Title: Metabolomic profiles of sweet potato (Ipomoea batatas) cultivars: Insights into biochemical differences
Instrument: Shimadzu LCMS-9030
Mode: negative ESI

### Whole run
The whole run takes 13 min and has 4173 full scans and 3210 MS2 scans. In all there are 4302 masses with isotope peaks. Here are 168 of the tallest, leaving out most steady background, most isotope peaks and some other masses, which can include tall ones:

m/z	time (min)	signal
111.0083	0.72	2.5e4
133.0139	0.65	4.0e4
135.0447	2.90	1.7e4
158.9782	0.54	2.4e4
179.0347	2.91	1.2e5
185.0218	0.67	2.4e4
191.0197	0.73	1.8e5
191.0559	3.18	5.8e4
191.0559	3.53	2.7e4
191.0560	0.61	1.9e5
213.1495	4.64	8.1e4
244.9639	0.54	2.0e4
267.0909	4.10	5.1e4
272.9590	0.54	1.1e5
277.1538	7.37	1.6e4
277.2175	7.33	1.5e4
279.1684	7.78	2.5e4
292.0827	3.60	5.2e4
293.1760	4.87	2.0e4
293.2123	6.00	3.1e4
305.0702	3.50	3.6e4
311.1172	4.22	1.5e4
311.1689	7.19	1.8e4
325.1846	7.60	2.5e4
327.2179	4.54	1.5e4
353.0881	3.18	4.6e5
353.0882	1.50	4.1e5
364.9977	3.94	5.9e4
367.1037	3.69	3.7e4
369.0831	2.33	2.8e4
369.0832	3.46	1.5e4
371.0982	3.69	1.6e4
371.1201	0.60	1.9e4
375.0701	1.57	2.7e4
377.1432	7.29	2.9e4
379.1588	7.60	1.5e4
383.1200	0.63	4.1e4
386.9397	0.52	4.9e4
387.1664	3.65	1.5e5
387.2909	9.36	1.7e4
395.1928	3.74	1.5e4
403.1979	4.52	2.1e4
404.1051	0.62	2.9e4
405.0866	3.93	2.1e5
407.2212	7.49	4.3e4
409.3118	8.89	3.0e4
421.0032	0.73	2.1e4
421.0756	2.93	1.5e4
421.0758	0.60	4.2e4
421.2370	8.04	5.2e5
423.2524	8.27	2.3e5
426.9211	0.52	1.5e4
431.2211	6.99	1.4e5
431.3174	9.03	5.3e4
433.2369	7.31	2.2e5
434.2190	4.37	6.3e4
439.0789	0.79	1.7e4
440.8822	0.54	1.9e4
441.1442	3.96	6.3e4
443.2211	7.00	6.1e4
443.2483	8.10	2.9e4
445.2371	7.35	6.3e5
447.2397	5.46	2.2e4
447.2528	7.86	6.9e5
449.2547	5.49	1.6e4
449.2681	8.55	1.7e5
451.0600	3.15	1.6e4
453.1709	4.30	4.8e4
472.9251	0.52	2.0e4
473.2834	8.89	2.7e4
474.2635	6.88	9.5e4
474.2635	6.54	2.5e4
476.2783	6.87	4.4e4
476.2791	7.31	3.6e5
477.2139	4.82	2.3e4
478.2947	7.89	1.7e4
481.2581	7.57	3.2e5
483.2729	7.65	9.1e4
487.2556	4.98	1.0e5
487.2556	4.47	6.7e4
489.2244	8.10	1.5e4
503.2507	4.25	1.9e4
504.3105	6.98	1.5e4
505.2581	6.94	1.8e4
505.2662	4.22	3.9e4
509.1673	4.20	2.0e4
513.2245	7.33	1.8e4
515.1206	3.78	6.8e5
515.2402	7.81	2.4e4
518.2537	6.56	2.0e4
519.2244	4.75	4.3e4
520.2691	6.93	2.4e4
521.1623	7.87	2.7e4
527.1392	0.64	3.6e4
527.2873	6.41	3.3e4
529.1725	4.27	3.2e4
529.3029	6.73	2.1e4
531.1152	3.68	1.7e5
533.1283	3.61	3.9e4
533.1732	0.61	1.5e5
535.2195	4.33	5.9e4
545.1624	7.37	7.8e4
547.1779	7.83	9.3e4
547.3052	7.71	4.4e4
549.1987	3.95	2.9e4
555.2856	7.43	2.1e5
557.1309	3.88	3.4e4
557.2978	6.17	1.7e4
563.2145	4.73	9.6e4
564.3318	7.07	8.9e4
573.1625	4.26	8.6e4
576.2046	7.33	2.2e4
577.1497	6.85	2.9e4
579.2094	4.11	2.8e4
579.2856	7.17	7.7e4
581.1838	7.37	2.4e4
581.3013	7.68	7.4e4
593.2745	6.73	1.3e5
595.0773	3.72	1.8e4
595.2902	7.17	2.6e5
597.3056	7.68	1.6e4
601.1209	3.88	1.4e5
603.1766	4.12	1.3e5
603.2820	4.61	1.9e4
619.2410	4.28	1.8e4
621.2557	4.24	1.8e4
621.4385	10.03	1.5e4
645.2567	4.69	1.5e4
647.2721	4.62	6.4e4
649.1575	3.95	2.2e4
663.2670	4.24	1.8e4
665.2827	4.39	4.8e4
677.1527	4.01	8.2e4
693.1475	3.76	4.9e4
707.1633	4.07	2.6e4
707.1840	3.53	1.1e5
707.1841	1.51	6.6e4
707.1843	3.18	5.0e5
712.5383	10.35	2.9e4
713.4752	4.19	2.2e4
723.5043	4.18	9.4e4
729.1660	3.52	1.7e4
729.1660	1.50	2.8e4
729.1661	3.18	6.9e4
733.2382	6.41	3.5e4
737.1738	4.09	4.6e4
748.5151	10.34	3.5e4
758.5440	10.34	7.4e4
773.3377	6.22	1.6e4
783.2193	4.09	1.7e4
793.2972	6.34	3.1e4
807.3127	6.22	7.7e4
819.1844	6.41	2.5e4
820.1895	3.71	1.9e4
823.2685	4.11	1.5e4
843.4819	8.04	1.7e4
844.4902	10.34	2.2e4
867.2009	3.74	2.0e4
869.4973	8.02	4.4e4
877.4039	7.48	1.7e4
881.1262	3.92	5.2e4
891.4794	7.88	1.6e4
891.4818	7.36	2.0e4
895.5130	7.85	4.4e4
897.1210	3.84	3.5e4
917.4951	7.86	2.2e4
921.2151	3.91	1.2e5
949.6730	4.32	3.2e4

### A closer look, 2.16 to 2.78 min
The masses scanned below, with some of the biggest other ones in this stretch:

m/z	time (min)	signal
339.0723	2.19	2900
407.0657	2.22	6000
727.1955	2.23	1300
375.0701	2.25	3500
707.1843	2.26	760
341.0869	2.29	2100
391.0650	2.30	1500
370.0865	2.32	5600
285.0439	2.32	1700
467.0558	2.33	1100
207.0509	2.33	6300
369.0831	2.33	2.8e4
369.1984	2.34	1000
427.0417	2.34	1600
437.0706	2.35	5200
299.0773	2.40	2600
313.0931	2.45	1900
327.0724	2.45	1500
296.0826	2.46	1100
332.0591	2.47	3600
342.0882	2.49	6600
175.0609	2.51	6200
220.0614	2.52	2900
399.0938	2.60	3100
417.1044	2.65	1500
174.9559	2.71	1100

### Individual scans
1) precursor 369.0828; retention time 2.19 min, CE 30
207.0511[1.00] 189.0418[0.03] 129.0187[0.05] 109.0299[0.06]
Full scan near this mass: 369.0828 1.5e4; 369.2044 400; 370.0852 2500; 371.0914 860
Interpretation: Ion C16H17O10-, likely [M-H]- of C16H18O10; structure open. Estimated probability 0.99.
Candidates for C16H18O10 [M-H]-, with the chance of each:
O=C(C=Cc1ccc(O)c(O)c1)OC1CC(O)(C(=O)O)C(O)C(O)C1O 0.13
O=C(C=Cc1ccc(O)c(O)c1)OC1C(O)C(O)CC(O)(C(=O)O)C1O (in silico) 0.06
something else 0.81
Assigned peaks:
109.0299 C6H5O2-
129.0187 C5H5O4-
207.0511 C7H11O7- (C9H6O3 lost)

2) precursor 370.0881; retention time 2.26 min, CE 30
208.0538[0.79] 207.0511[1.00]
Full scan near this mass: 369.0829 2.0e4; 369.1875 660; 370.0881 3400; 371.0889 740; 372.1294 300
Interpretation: Ion C16H17O10-, likely [M-H]- of C16H18O10; structure open. The selected precursor is its M+1 isotope peak. Estimated probability 0.93.

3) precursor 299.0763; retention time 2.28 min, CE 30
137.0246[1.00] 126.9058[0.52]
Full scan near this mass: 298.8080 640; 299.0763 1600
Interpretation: Ion C13H15O8-, likely [M-H]- of C13H16O8; structure open. A better scan would help confirm this. Estimated probability 0.76.
Candidates for C13H16O8 [M-H]-, with the chance of each:
glucosyl salicylate, O=C(OC1OC(CO)C(O)C(O)C1O)c1ccccc1O 0.10
O=C(O)c1cccc(OC2OC(CO)C(O)C(O)C2O)c1 0.03
1-(4-Hydroxybenzoyl)glucose, O=C(OC1OC(CO)C(O)C(O)C1O)c1ccc(O)cc1 0.03
something else 0.84
Assigned peaks:
137.0246 C7H5O3- (C6H10O5 lost)

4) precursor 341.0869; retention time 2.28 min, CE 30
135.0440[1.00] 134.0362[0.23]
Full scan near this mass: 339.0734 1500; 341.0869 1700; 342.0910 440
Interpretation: Ion C15H17O9-, likely [M-H]- of C15H18O9; structure open. Estimated probability 0.96.
Candidates for C15H18O9 [M-H]-, with the chance of each:
Caffeic acid hexoside, O=C(C=Cc1ccc(O)c(O)c1)OC1OC(CO)C(O)C(O)C1O 0.22
O=CC(OC(=O)C=Cc1ccc(O)c(O)c1)C(O)C(O)C(O)CO 0.08
something else 0.70
Assigned peaks:
134.0362 C8H6O2-•
135.0440 C8H7O2-

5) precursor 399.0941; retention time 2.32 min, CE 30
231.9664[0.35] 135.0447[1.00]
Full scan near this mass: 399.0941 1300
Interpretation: Best ion formula, uncertain: C17H19O11-. A better scan would help confirm this. Estimated probability 0.76.
Assigned peaks:
135.0447 C8H7O2-

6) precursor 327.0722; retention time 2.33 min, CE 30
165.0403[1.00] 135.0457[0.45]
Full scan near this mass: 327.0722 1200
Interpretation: Ion C14H15O9-, likely [M-H]- of C14H16O9; structure open. Estimated probability 0.87. Likely class: Cinnamic acids and derivatives.
Candidates for C14H16O9 [M-H]-, with the chance of each:
O=C(C=Cc1ccc(O)c(O)c1)OCC(O)(CO)C(O)C(=O)O 0.13
something else 0.87
Assigned peaks:
135.0457 C8H7O2- (C6H8O7 lost)
165.0403 C5H9O6- (C9H6O3 lost)

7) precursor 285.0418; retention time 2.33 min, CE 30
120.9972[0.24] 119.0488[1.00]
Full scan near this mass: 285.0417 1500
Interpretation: Best ion formula, uncertain: C15H9O6-. May be an in-source fragment.

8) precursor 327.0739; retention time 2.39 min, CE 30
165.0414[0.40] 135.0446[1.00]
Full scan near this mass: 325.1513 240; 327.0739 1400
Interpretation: Ion C14H15O9-, likely [M-H]- of C14H16O9; structure open. Estimated probability 0.87. Likely class: Cinnamic acids and derivatives.
Candidates for C14H16O9 [M-H]-, with the chance of each:
O=C(C=Cc1ccc(O)c(O)c1)OCC(O)(CO)C(O)C(=O)O 0.13
something else 0.87
Assigned peaks:
135.0446 C8H7O2- (C6H8O7 lost)

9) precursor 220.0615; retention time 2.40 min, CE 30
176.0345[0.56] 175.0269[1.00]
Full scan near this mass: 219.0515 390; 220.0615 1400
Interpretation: Ion C11H10NO4-, likely [M-H]- of C11H11NO4; structure open. Estimated probability 0.89.
Assigned peaks:
175.0269 C9H5NO3-•
176.0345 C9H6NO3- (C2H4O lost)

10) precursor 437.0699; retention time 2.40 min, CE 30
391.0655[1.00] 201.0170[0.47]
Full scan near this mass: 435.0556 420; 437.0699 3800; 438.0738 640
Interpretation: This mass peaks at the same time as that of scan 1, and together they fit one molecule, C16H18O10, as [M-H]- there and [M-H+HCOONa]- here. That would make the ion C17H18NaO12-.
Assigned peaks:
201.0170 C9H6NaO4-
391.0655 C16H16NaO10- (CH2O2 lost)

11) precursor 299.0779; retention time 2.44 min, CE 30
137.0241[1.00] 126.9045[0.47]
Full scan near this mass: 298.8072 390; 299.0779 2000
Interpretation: Ion C13H15O8-, likely [M-H]- of C13H16O8; structure open. A better scan would help confirm this. Estimated probability 0.76.
Candidates for C13H16O8 [M-H]-, with the chance of each:
glucosyl salicylate, O=C(OC1OC(CO)C(O)C(O)C1O)c1ccccc1O 0.10
O=C(O)c1cccc(OC2OC(CO)C(O)C(O)C2O)c1 0.03
1-(4-Hydroxybenzoyl)glucose, O=C(OC1OC(CO)C(O)C(O)C1O)c1ccc(O)cc1 0.03
something else 0.84
Assigned peaks:
137.0241 C7H5O3- (C6H10O5 lost)

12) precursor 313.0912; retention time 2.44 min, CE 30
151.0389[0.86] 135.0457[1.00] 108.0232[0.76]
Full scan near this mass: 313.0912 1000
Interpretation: Ion C14H17O8-, likely [M-H]- of C14H18O8; structure open. A better scan would help confirm this. Estimated probability 0.85.
Assigned peaks:
135.0457 C8H7O2- (C6H10O6 lost)
151.0389 C8H7O3- (C6H10O5 lost)

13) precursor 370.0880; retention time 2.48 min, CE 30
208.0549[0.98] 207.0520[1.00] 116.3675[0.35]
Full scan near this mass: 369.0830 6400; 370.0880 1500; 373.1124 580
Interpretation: Ion formula C16H17O10-; adduct and structure open. The selected precursor is its M+1 isotope peak.

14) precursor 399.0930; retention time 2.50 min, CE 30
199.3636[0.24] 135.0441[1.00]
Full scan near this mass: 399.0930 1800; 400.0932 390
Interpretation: Best ion formula, uncertain: C17H19O11-. A better scan would help confirm this. Estimated probability 0.76.
Assigned peaks:
135.0441 C8H7O2-

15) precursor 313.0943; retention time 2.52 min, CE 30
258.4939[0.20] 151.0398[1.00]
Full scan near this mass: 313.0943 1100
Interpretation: Ion C14H17O8-, likely [M-H]- of C14H18O8; structure open. A better scan would help confirm this. Estimated probability 0.86.
Assigned peaks:
151.0398 C8H7O3- (C6H10O5 lost)

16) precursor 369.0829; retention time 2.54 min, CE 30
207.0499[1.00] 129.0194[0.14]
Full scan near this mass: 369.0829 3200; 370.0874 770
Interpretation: Ion C16H17O10-, likely [M-H]- of C16H18O10; structure open. Estimated probability 1.00.
Candidates for C16H18O10 [M-H]-, with the chance of each:
O=C(C=Cc1ccc(O)c(O)c1)OC1CC(O)(C(=O)O)C(O)C(O)C1O 0.13
O=C(C=Cc1ccc(O)c(O)c1)OC1C(O)C(O)CC(O)(C(=O)O)C1O (in silico) 0.06
something else 0.81
Assigned peaks:
129.0194 C5H5O4-
207.0499 C7H11O7- (C9H6O3 lost)

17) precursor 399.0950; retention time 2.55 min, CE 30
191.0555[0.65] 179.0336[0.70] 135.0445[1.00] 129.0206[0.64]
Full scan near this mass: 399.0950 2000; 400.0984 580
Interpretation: Best ion formula, uncertain: C17H19O11-. A better scan would help confirm this. Estimated probability 0.82.
Assigned peaks:
135.0445 C8H7O2-
191.0555 C7H11O6-

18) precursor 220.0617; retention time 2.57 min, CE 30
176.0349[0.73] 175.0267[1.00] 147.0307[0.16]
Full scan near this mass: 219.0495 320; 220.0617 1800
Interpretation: Ion C11H10NO4-, likely [M-H]- of C11H11NO4; structure open. Estimated probability 0.85.
Assigned peaks:
175.0267 C9H5NO3-•
176.0349 C9H6NO3- (C2H4O lost)

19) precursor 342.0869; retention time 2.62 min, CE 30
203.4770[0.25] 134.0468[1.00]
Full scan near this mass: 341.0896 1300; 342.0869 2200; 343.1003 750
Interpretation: Likely 5'-methylthioadenosine, CSCC1OC(n2cnc3c(N)ncnc32)C(O)C1O or a close isomer (C11H15N5O3S, [M+HCOO]-). A better scan would help confirm this. Estimated probability 0.70.
Assigned peaks:
134.0468 C5H4N5-

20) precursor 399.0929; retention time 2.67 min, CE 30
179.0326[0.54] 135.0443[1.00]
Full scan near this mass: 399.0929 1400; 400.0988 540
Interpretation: Best ion formula, uncertain: C17H19O11-. Estimated probability 0.78.
Assigned peaks:
135.0443 C8H7O2-

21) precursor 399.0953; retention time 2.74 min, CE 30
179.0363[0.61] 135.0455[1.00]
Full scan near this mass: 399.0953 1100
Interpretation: Best ion formula, uncertain: C17H19O11-. Estimated probability 0.78.
Assigned peaks:
135.0455 C8H7O2-

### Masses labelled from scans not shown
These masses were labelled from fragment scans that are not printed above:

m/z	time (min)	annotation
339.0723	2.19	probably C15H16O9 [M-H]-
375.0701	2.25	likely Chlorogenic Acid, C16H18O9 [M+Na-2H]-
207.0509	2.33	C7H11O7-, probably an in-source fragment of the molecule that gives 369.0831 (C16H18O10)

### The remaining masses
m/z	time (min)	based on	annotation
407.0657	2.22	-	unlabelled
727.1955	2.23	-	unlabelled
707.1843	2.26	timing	probably [2M-H]- of the molecule that gives 375.0701 (likely Chlorogenic Acid)
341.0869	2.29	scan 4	probably C15H18O9 [M-H]-
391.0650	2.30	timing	probably [M+Na-2H]- of the molecule that gives 369.0831 (C16H18O10)
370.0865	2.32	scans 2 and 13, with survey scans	probably an isotope peak of 369.0831
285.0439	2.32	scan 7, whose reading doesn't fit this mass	unlabelled
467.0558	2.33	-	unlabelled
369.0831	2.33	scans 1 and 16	probably C16H18O10 [M-H]-
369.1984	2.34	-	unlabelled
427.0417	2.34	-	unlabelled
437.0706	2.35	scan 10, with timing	probably [M-H+HCOONa]- of the molecule that gives 369.0831 (C16H18O10)
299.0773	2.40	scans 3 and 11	probably C13H16O8 [M-H]-
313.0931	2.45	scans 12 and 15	probably C14H18O8 [M-H]-
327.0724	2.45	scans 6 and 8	probably C14H16O9 [M-H]-
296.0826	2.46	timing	probably [M-H]- of the molecule that gives 342.0882 (likely 5'-methylthioadenosine or an isomer)
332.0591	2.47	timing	probably [M+Cl]- of the molecule that gives 342.0882 (likely 5'-methylthioadenosine or an isomer)
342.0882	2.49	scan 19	likely 5'-methylthioadenosine or an isomer, C11H15N5O3S [M+HCOO]-
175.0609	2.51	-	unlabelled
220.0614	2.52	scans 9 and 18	probably C11H11NO4 [M-H]-
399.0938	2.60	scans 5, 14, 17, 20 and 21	tentatively C17H19O11-
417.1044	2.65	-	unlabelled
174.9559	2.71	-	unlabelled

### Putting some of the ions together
- At 2.25 min, 2 masses probably come from one molecule, likely Chlorogenic Acid (C16H18O9): 375.0701 [M+Na-2H]- and 707.1843 [2M-H]-.
- At 2.33 min, 4 masses probably come from one molecule, C16H18O10: 369.0831 [M-H]-, 391.0650 [M+Na-2H]-, 437.0706 [M-H+HCOONa]- and 207.0509 fragment.
- At 2.49 min, 3 masses probably come from one molecule, likely 5'-methylthioadenosine or an isomer (C11H15N5O3S): 342.0882 [M+HCOO]-, 296.0826 [M-H]- and 332.0591 [M+Cl]-.